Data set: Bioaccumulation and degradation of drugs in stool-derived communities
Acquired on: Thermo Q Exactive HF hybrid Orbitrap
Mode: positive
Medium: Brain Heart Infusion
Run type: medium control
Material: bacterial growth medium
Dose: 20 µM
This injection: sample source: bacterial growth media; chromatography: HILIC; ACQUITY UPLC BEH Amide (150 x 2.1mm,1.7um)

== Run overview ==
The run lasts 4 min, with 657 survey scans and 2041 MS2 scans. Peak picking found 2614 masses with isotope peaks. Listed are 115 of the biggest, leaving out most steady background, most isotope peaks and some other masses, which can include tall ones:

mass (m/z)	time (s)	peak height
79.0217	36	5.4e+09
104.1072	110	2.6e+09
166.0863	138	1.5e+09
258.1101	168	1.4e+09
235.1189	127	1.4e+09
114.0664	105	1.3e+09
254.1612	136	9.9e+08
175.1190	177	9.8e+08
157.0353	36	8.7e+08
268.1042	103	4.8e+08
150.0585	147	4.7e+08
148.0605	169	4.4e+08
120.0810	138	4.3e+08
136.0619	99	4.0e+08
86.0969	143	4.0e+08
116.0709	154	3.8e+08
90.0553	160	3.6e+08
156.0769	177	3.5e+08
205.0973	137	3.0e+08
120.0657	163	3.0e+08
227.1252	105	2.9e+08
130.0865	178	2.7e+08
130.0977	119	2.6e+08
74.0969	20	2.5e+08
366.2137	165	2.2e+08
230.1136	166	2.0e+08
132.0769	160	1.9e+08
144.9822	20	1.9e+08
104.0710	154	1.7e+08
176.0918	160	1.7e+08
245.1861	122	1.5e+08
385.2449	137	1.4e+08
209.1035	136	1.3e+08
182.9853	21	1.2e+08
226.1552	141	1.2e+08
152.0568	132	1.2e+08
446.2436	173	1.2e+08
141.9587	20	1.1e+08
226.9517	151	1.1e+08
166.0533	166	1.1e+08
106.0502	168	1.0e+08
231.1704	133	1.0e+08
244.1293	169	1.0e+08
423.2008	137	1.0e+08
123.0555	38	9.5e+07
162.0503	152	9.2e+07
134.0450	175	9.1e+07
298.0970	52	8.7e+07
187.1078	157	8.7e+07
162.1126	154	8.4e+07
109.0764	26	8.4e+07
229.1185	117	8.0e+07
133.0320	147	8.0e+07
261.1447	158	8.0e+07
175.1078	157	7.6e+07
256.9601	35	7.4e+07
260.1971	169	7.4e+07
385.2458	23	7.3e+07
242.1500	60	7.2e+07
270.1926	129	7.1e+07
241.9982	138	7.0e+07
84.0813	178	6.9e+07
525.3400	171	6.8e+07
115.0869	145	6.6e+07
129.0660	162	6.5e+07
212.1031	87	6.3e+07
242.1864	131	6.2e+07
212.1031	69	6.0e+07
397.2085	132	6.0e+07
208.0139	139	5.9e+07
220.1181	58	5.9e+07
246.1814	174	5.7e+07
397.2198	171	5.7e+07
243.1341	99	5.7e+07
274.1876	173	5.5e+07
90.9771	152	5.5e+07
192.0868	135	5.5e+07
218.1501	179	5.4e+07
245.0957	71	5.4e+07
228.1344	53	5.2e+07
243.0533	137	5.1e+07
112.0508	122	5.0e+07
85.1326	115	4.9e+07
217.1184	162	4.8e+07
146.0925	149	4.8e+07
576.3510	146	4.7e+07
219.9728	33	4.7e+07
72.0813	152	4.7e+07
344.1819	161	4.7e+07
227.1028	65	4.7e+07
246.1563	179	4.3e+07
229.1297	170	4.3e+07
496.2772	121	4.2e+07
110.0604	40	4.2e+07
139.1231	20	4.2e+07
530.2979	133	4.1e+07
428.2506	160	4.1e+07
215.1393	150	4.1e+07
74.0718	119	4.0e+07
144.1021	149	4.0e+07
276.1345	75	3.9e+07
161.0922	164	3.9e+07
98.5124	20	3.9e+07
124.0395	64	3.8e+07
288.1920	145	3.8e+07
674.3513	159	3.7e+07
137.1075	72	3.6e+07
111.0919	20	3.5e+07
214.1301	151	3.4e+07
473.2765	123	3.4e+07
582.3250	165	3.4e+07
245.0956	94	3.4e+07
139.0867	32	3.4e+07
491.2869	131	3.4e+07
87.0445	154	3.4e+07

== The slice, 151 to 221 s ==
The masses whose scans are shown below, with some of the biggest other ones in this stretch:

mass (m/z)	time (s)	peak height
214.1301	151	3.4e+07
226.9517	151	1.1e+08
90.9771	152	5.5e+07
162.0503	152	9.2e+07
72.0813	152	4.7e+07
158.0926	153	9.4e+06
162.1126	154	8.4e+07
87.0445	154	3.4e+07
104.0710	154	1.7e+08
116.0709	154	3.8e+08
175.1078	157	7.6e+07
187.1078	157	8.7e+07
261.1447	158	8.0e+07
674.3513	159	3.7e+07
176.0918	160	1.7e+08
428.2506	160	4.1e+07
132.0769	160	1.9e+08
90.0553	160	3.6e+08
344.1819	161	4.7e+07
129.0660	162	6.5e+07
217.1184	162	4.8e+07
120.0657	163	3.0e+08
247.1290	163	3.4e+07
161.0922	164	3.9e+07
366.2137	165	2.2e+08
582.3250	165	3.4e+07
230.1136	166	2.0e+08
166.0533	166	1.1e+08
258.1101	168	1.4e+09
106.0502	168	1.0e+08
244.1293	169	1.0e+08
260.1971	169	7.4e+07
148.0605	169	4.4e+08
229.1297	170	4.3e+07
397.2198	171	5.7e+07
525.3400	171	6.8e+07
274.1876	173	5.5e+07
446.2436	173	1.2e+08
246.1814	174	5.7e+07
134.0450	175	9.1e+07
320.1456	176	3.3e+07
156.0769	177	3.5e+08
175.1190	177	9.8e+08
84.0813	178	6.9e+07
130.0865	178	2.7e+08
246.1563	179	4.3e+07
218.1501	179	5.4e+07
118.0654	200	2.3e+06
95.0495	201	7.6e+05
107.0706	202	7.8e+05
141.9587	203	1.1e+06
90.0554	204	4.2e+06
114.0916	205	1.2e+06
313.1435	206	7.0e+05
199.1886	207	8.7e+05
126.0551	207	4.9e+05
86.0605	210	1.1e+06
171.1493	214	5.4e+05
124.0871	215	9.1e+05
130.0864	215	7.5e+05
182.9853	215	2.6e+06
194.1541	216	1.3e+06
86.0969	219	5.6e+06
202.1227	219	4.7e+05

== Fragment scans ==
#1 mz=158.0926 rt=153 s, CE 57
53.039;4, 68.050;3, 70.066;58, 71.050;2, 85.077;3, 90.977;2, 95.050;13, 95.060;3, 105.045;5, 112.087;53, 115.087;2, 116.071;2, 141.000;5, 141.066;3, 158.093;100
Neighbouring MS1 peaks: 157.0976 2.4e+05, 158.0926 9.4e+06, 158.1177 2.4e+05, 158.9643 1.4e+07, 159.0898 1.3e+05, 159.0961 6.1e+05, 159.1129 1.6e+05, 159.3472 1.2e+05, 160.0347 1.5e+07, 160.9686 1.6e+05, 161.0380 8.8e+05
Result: Likely formula C6H11N3O2 ([M+H]+, ion C6H12N3O2+). Class: Carboxylic acids and derivatives.
Ranked candidates for C6H11N3O2 [M+H]+:
- 0.30 2-amino-5-(cyanoamino)pentanoic acid, N#CNCCCC(N)C(=O)O
- 0.23 NC1=NCCCC(C(=O)O)N1
- 0.04 2-amino-2-(propyliminomethylimino)acetic acid, CCCN=CN=C(N)C(=O)O
- 0.43 none of these
Assigned peaks:
- 53.039: C4H5+
- 68.050: C4H6N+ loss of C2H6N2O2
- 70.066: C4H8N+ loss of C2H4N2O2
- 71.050: C4H7O+ loss of C2H5N3O
- 85.077: C4H9N2+ loss of C2H3NO2
- 95.060: C5H7N2+ loss of CH5NO2
- 105.045: C6H5N2+ loss of 2 H2O + NH3
- 112.087: C5H10N3+ loss of CH2O2
- 141.066: C6H9N2O2+ loss of NH3
- 158.093: precursor

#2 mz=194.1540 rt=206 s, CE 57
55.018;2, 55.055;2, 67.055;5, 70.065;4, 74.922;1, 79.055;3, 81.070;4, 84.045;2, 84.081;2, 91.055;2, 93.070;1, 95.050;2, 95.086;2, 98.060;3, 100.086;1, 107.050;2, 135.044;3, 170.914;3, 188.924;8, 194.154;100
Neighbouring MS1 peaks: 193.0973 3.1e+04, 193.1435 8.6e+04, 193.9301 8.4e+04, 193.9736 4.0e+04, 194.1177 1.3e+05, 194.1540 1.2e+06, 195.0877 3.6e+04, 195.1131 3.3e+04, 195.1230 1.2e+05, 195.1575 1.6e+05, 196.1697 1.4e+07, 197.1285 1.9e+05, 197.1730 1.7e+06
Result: Composition C12H20NO+; not identified further.
Assigned peaks:
- 55.018: C3H3O+
- 55.055: C4H7+
- 67.055: C5H7+
- 70.065: C4H8N+
- 79.055: C6H7+
- 81.070: C6H9+
- 84.045: C4H6NO+
- 84.081: C5H10N+
- 91.055: C7H7+
- 93.070: C7H9+
- 95.050: C6H7O+ loss of C6H13N
- 95.086: C7H11+ loss of C5H9NO
- 98.060: C5H8NO+ loss of C7H12
- 107.050: C7H7O+ loss of C5H13N
- 194.154: precursor

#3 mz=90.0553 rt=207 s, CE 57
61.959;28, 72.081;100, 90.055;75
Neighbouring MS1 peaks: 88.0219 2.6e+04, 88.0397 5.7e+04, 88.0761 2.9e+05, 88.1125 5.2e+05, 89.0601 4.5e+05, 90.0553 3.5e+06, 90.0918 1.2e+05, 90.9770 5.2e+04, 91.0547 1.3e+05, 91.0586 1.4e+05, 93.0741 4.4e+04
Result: Composition C3H8NO2+; not identified further. A better scan would help confirm this. Some main peaks are unassigned, so the spectrum may be mixed.

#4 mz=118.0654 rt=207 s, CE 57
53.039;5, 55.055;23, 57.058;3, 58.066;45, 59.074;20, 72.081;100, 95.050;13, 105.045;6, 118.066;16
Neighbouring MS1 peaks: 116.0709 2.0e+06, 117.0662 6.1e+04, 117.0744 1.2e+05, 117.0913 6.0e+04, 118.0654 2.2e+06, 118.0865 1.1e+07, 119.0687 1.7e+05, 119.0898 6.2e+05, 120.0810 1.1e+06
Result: Composition C8H8N+; not identified further. The spectrum may be mixed.

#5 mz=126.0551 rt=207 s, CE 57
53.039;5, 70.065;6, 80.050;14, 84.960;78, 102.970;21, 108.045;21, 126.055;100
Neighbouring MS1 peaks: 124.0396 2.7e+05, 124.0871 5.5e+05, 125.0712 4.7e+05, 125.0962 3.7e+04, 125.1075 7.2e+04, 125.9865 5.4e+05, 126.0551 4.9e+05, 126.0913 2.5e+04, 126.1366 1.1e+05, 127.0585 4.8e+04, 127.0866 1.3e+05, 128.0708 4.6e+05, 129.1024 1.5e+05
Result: Composition C6H8NO2+; not identified further. The spectrum may be mixed.

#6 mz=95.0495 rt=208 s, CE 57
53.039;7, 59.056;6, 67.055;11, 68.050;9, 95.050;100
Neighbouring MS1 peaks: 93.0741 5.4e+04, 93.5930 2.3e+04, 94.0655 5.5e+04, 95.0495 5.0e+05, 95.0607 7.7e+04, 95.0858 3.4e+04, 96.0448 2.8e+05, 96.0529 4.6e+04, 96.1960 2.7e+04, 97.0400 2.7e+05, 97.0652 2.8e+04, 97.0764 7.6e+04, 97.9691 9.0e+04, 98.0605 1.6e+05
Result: Likely formula C6H6O ([M+H]+, ion C6H7O+). A better scan would help confirm this.
Ranked candidates:
- 0.34 Phenol, Oc1ccccc1 as [M+H]+
- 0.05 bicyclo[2.2.0]hex-5-en-2-one, O=C1CC2C=CC12 as [M+H]+
- 0.03 2-methylpyrylium, Cc1cccc[o+]1 as [M]+
- 0.58 none of these
Assigned peaks:
- 53.039: C4H5+ loss of C2H2O
- 67.055: C5H7+ loss of CO
- 95.050: precursor

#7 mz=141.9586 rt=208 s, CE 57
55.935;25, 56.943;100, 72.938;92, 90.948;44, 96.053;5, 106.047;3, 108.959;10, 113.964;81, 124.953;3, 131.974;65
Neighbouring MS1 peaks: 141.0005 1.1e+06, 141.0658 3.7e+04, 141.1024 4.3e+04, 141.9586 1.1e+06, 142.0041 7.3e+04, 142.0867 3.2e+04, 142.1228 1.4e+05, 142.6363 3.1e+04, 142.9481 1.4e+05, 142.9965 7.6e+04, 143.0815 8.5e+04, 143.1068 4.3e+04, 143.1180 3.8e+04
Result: Reads as inorganic or metal-containing ion.

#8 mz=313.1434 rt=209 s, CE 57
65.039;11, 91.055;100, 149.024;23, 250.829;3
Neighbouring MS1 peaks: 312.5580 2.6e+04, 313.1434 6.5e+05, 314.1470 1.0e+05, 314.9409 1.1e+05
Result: [M+H]+ of C19H20O4; probably Benzyl butyl phthalate, CCCCOC(=O)c1ccccc1C(=O)OCc1ccccc1 or a near isomer. Class: Benzene and substituted derivatives.
Assigned peaks:
- 65.039: C5H5+
- 91.055: C7H7+
- 149.024: C8H5O3+

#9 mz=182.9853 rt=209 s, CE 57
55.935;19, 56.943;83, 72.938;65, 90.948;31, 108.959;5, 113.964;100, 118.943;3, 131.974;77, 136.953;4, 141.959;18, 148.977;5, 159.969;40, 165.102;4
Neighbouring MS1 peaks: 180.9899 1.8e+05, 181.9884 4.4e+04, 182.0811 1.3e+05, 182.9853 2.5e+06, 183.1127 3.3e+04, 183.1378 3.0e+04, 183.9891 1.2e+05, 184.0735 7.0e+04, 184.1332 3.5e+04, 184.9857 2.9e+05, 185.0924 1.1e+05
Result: Reads as inorganic or metal-containing ion.

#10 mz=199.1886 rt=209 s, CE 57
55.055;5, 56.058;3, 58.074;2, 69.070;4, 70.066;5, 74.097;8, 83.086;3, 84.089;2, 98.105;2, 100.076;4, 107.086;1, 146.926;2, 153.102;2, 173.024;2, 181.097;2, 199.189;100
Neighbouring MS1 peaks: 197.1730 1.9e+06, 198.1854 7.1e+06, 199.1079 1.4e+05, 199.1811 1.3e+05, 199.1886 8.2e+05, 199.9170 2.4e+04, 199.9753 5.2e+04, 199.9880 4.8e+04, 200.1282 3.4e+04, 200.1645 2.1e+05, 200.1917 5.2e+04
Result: [M+H]+ of C12H23NO, probably Azacyclotridecan-2-one, O=C1CCCCCCCCCCCN1. The selected precursor is its M+1 isotope peak.

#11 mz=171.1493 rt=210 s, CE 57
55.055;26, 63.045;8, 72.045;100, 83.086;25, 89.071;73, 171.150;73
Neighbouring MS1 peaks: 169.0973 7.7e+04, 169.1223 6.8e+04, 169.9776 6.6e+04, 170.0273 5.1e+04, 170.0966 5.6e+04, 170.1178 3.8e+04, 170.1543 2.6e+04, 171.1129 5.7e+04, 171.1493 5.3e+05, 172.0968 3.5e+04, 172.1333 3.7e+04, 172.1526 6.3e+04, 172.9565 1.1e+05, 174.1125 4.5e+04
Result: Likely formula C9H18N2O ([M+H]+, ion C9H19N2O+).
Ranked candidates for C9H18N2O [M+H]+:
- 0.28 3-Cyclohexyl-1,1-dimethylurea, CN(C)C(=O)NC1CCCCC1
- 0.72 none of these
Assigned peaks:
- 55.055: C4H7+
- 72.045: C3H6NO+ loss of C6H13N
- 83.086: C6H11+ loss of C3H8N2O
- 89.071: C3H9N2O+ loss of C6H10
- 171.150: precursor

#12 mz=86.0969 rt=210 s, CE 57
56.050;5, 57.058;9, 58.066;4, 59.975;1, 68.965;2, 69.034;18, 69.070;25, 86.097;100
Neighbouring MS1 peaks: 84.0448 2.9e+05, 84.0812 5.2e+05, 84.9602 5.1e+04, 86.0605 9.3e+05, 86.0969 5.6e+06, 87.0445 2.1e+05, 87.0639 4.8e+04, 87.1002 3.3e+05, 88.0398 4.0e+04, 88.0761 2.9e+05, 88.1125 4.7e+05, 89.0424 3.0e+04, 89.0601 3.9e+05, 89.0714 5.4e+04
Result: Likely formula C5H11N ([M+H]+, ion C5H12N+).
Ranked candidates for C5H11N [M+H]+:
- 0.15 pentan-2-imine, CCCC(C)=N
- 0.10 Piperidine, C1CCNCC1
- 0.75 none of these
Assigned peaks:
- 56.050: C3H6N+ loss of C2H6
- 58.066: C3H8N+ loss of C2H4
- 69.070: C5H9+ loss of NH3
- 86.097: precursor

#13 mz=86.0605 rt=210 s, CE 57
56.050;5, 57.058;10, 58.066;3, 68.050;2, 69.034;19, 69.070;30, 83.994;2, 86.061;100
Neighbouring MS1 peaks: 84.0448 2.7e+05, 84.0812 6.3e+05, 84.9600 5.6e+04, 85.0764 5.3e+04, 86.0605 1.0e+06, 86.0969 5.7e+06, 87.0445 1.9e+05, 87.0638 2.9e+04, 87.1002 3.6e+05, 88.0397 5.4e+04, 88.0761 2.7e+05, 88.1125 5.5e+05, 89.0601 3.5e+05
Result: Likely formula C4H7NO ([M+H]+, ion C4H8NO+). The spectrum may be mixed.
Ranked candidates:
- 0.12 2-Pyrrolidinone, OC1=NCCC1 as [M+H]+
- 0.04 gamma-Aminobutyric acid, NCCCC(=O)O as [M+H-H2O]+
- 0.84 none of these
Assigned peaks:
- 56.050: C3H6N+ loss of CH2O
- 58.066: C3H8N+ loss of CO
- 68.050: C4H6N+ loss of H2O
- 69.034: C4H5O+ loss of NH3
- 86.061: precursor

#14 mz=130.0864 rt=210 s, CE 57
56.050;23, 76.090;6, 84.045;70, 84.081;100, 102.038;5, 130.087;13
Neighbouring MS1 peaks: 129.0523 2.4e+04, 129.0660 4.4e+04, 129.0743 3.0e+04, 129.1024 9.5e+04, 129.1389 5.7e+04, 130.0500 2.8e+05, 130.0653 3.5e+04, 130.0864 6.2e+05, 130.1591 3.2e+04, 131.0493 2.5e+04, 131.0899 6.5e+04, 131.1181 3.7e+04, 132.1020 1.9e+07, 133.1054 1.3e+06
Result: [M+H]+ of C6H11NO2; best candidate, uncertain: Pipecolic acid, O=C(O)C1CCCCN1. Class: Carboxylic acids and derivatives.
Ranked candidates for C6H11NO2 [M+H]+:
- 0.69 Pipecolic acid, O=C(O)C1CCCCN1
- 0.31 none of these
Assigned peaks:
- 56.050: C3H6N+ loss of C3H6O2
- 84.045: C4H6NO+ loss of C2H6O
- 84.081: C5H10N+ loss of CH2O2
- 130.087: precursor

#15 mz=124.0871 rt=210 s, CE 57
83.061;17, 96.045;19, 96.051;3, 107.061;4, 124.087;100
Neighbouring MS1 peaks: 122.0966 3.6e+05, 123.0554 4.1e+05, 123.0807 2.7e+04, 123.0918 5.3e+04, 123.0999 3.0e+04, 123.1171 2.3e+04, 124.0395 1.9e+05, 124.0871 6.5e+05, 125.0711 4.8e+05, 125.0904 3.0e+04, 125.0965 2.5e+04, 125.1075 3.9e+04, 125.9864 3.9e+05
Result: Composition C6H10N3+; not identified further.

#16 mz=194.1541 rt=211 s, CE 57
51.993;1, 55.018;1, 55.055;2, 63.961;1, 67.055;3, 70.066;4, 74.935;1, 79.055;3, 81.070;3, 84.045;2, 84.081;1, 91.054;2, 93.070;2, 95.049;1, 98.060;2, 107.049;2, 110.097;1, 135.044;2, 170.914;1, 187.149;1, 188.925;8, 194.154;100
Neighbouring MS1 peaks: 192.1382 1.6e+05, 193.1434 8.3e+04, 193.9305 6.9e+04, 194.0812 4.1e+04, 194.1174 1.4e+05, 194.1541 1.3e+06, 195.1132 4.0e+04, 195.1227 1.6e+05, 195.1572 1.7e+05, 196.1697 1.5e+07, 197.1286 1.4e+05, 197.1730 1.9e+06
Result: Composition C12H20NO+; not identified further.
Assigned peaks:
- 55.018: C3H3O+
- 55.055: C4H7+
- 67.055: C5H7+
- 70.066: C4H8N+
- 79.055: C6H7+
- 81.070: C6H9+
- 84.045: C4H6NO+
- 84.081: C5H10N+
- 91.054: C7H7+
- 93.070: C7H9+
- 95.049: C6H7O+ loss of C6H13N
- 98.060: C5H8NO+ loss of C7H12
- 107.049: C7H7O+ loss of C5H13N
- 110.097: C7H12N+ loss of C5H8O
- 194.154: precursor

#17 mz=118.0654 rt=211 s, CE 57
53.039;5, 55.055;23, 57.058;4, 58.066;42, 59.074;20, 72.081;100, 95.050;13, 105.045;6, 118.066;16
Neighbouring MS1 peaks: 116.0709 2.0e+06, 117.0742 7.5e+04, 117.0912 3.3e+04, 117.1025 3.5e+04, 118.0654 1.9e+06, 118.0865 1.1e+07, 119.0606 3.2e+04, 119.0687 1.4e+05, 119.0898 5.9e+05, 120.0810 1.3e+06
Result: Composition C8H8N+; not identified further. The spectrum may be mixed.

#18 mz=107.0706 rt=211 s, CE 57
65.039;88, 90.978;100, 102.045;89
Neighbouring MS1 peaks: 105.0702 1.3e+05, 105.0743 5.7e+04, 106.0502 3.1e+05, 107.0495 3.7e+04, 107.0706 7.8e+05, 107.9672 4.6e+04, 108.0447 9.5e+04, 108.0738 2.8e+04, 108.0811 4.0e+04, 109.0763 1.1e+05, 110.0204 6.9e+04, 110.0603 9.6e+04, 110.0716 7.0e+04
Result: Best ion formula, uncertain: C4H11O3+. May be an in-source fragment. Some main peaks are unassigned, so the spectrum may be mixed.

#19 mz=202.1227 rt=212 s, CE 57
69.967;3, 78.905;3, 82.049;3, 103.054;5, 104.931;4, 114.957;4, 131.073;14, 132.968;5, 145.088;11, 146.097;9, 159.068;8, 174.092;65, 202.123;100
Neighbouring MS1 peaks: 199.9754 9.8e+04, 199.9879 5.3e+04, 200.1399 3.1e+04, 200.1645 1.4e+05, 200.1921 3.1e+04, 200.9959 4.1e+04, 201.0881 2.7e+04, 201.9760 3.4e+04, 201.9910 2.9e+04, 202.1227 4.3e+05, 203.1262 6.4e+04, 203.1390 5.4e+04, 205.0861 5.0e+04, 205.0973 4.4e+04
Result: [M+H]+ of C13H15NO; best candidate, uncertain: 6-ethoxy-2,4-dimethylquinoline, CCOc1ccc2nc(C)cc(C)c2c1.
Ranked candidates for C13H15NO [M+H]+:
- 0.65 6-ethoxy-2,4-dimethylquinoline, CCOc1ccc2nc(C)cc(C)c2c1
- 0.35 none of these
Assigned peaks:
- 103.054: C8H7+ loss of C5H9NO
- 131.073: C9H9N+•
- 145.088: C10H11N+•
- 146.097: C10H12N+ loss of C3H4O
- 159.068: C10H9NO+•
- 174.092: C11H12NO+ loss of C2H4
- 202.123: precursor

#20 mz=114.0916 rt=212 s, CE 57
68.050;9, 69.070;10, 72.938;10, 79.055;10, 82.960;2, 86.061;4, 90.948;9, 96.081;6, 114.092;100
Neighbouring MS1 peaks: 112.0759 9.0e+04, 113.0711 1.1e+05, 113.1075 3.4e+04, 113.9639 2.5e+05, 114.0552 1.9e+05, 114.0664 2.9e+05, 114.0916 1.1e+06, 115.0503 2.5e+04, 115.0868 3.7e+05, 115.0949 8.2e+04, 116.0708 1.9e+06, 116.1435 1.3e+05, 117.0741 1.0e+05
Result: Likely formula C6H11NO ([M+H]+, ion C6H12NO+).
Ranked candidates for C6H11NO [M+H]+:
- 0.21 Caprolactam, OC1=NCCCCC1
- 0.03 cyclopentanecarboxamide, NC(=O)C1CCCC1
- 0.03 2-hydroxyhexanenitrile, CCCCC(O)C#N
- 0.73 none of these
Assigned peaks:
- 68.050: C4H6N+ loss of C2H6O
- 69.070: C5H9+ loss of CH3NO
- 79.055: C6H7+ loss of H2O + NH3
- 86.061: C4H8NO+ loss of C2H4
- 96.081: C6H10N+ loss of H2O
- 114.092: precursor

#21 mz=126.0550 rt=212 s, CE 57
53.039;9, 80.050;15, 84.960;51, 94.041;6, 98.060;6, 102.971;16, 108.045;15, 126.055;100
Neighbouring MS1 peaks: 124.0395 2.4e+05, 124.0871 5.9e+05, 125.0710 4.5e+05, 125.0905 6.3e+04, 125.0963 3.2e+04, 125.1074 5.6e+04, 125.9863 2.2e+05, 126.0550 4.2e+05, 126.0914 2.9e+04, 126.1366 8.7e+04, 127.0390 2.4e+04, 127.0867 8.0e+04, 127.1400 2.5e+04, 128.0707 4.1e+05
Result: Likely formula C6H7NO2 ([M+H]+, ion C6H8NO2+).

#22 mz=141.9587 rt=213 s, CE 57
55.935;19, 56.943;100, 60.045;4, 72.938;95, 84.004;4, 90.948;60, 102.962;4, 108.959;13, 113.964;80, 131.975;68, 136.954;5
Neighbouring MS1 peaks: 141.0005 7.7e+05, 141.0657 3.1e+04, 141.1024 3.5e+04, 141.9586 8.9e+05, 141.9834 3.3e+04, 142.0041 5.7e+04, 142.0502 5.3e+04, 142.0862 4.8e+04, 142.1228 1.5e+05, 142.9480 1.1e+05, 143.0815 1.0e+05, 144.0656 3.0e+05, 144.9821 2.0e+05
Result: Reads as inorganic or metal-containing ion.

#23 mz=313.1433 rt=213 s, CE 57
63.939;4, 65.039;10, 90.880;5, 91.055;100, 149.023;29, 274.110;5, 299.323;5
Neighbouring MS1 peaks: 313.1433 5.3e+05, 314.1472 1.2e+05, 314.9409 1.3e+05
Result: [M+H]+ of C19H20O4; probably Benzyl butyl phthalate, CCCCOC(=O)c1ccccc1C(=O)OCc1ccccc1 or a near isomer. Class: Benzene and substituted derivatives.
Assigned peaks:
- 65.039: C5H5+
- 91.055: C7H7+
- 149.023: C8H5O3+

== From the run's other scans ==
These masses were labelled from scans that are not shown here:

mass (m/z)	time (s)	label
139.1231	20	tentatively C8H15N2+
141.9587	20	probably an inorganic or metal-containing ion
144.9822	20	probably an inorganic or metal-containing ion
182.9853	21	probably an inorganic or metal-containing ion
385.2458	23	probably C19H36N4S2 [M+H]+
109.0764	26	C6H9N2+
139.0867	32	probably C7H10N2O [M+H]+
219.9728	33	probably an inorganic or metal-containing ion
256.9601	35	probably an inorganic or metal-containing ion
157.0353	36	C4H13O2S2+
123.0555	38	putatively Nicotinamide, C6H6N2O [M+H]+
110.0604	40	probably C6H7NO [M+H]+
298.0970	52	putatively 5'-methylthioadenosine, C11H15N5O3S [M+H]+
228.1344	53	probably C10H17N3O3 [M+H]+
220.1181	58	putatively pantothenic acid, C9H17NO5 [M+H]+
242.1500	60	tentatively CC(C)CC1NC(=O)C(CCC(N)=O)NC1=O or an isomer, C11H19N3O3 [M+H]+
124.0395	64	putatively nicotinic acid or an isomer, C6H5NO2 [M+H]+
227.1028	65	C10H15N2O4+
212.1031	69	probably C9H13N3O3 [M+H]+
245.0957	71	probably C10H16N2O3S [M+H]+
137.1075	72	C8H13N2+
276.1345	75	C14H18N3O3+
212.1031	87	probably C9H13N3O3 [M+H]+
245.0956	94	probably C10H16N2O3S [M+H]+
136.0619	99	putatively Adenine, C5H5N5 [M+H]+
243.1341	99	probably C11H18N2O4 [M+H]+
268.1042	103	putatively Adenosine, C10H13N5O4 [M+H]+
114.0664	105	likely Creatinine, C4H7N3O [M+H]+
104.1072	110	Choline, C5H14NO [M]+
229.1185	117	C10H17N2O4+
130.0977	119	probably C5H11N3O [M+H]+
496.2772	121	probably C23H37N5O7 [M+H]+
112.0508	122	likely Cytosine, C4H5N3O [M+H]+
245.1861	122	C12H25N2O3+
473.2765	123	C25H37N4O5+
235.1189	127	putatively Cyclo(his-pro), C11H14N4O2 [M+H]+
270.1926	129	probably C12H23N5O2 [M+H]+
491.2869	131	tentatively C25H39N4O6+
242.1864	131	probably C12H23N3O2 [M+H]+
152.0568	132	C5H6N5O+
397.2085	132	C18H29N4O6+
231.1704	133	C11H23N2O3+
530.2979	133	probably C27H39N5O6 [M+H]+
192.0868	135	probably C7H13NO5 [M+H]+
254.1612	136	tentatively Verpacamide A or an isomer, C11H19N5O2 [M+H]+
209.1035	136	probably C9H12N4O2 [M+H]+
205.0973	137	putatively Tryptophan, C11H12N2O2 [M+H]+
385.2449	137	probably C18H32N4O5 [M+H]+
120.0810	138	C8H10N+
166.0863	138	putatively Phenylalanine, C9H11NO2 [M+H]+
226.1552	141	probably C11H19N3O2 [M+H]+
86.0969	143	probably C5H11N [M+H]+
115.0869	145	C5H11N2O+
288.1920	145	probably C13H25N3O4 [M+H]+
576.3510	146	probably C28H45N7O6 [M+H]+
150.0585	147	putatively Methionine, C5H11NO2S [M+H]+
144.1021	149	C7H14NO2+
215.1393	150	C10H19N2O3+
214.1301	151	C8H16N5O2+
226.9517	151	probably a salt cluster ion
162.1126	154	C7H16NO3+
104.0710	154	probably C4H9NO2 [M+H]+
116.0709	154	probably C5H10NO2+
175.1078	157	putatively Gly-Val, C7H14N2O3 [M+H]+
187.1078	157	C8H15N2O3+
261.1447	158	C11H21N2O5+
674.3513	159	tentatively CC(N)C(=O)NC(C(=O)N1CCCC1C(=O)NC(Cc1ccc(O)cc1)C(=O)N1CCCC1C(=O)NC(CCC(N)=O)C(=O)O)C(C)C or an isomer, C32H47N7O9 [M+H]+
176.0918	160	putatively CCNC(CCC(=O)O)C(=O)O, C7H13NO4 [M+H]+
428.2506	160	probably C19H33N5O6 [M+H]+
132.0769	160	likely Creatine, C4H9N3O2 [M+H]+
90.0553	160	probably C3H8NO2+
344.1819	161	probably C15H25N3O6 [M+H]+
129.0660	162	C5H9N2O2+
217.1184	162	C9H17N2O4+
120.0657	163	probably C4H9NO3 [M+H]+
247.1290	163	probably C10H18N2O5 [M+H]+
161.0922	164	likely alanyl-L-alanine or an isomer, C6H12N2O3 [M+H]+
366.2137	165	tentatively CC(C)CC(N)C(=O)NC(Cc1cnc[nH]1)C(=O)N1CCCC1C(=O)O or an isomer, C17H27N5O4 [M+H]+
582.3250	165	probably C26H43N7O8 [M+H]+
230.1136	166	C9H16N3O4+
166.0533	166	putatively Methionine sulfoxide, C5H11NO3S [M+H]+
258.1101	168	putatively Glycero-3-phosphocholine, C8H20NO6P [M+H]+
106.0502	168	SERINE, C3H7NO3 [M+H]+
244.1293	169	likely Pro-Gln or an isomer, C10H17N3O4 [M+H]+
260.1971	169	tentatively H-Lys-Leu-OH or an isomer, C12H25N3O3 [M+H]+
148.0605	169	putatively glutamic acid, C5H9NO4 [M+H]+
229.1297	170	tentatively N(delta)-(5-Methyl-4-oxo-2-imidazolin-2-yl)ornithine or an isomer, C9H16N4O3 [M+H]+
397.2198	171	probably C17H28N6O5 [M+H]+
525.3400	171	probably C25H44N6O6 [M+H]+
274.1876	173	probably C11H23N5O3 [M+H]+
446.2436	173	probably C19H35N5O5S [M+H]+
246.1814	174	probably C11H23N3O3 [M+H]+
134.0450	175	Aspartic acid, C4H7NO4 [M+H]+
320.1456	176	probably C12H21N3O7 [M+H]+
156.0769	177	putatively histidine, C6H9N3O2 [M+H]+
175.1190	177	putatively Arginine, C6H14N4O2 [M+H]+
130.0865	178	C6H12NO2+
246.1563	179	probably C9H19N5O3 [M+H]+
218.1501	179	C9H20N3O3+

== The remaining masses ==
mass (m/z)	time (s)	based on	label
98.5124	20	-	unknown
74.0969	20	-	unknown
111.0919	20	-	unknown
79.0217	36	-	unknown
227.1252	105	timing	probably [2M+H]+ of the molecule that gives 114.0664 (likely Creatinine)
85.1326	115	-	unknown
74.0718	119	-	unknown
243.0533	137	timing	probably [M+K]+ of the molecule that gives 205.0973 (putatively Tryptophan)
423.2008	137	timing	probably [M+K]+ of the molecule that gives 385.2449 (C18H32N4O5)
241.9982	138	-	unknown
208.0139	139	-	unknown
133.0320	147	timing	probably [M+H-NH3]+ of the molecule that gives 150.0585 (putatively Methionine)
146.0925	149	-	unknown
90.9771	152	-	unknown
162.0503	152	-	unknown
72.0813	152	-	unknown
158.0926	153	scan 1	probably C6H11N3O2 [M+H]+
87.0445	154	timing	probably [M+H-NH3]+ of the molecule that gives 104.0710 (C4H9NO2)
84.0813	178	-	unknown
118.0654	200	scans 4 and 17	probably C8H8N+ (the spectrum may be mixed)
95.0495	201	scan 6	probably C6H6O [M+H]+
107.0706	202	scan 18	tentatively C4H11O3+ (the spectrum may be mixed)
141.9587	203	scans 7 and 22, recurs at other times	probably an inorganic or metal-containing ion (perhaps background, or a peak's tail)
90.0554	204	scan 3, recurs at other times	probably C3H8NO2+ (the spectrum may be mixed) (perhaps background, or a peak's tail)
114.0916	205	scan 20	probably C6H11NO [M+H]+
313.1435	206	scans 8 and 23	likely Benzyl butyl phthalate or an isomer, C19H20O4 [M+H]+, usually a lab contaminant
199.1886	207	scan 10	perhaps an isotope peak of C12H24NO+
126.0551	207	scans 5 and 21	probably C6H7NO2 [M+H]+
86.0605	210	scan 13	probably C4H7NO [M+H]+ (the spectrum may be mixed)
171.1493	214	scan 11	probably C9H18N2O [M+H]+
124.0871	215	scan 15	probably C6H10N3+
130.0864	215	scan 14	tentatively Pipecolic acid, C6H11NO2 [M+H]+
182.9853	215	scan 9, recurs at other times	probably an inorganic or metal-containing ion (perhaps background, or a peak's tail)
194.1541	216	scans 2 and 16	C12H20NO+
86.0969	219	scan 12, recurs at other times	probably C5H11N [M+H]+ (perhaps background, or a peak's tail)
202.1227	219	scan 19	tentatively 6-ethoxy-2,4-dimethylquinoline, C13H15NO [M+H]+

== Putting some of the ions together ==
- At 105 s, 2 masses probably come from one molecule, likely Creatinine (C4H7N3O): 114.0664 [M+H]+ and 227.1252 [2M+H]+.
- At 137 s, 2 masses probably come from one molecule, putatively Tryptophan (C11H12N2O2): 205.0973 [M+H]+ and 243.0533 [M+K]+.
- At 137 s, 2 masses probably come from one molecule, C18H32N4O5: 385.2449 [M+H]+ and 423.2008 [M+K]+.
- At 147 s, 2 masses probably come from one molecule, putatively Methionine (C5H11NO2S): 150.0585 [M+H]+ and 133.0320 [M+H-NH3]+.
- At 154 s, 2 masses probably come from one molecule, C4H9NO2: 104.0710 [M+H]+ and 87.0445 [M+H-NH3]+.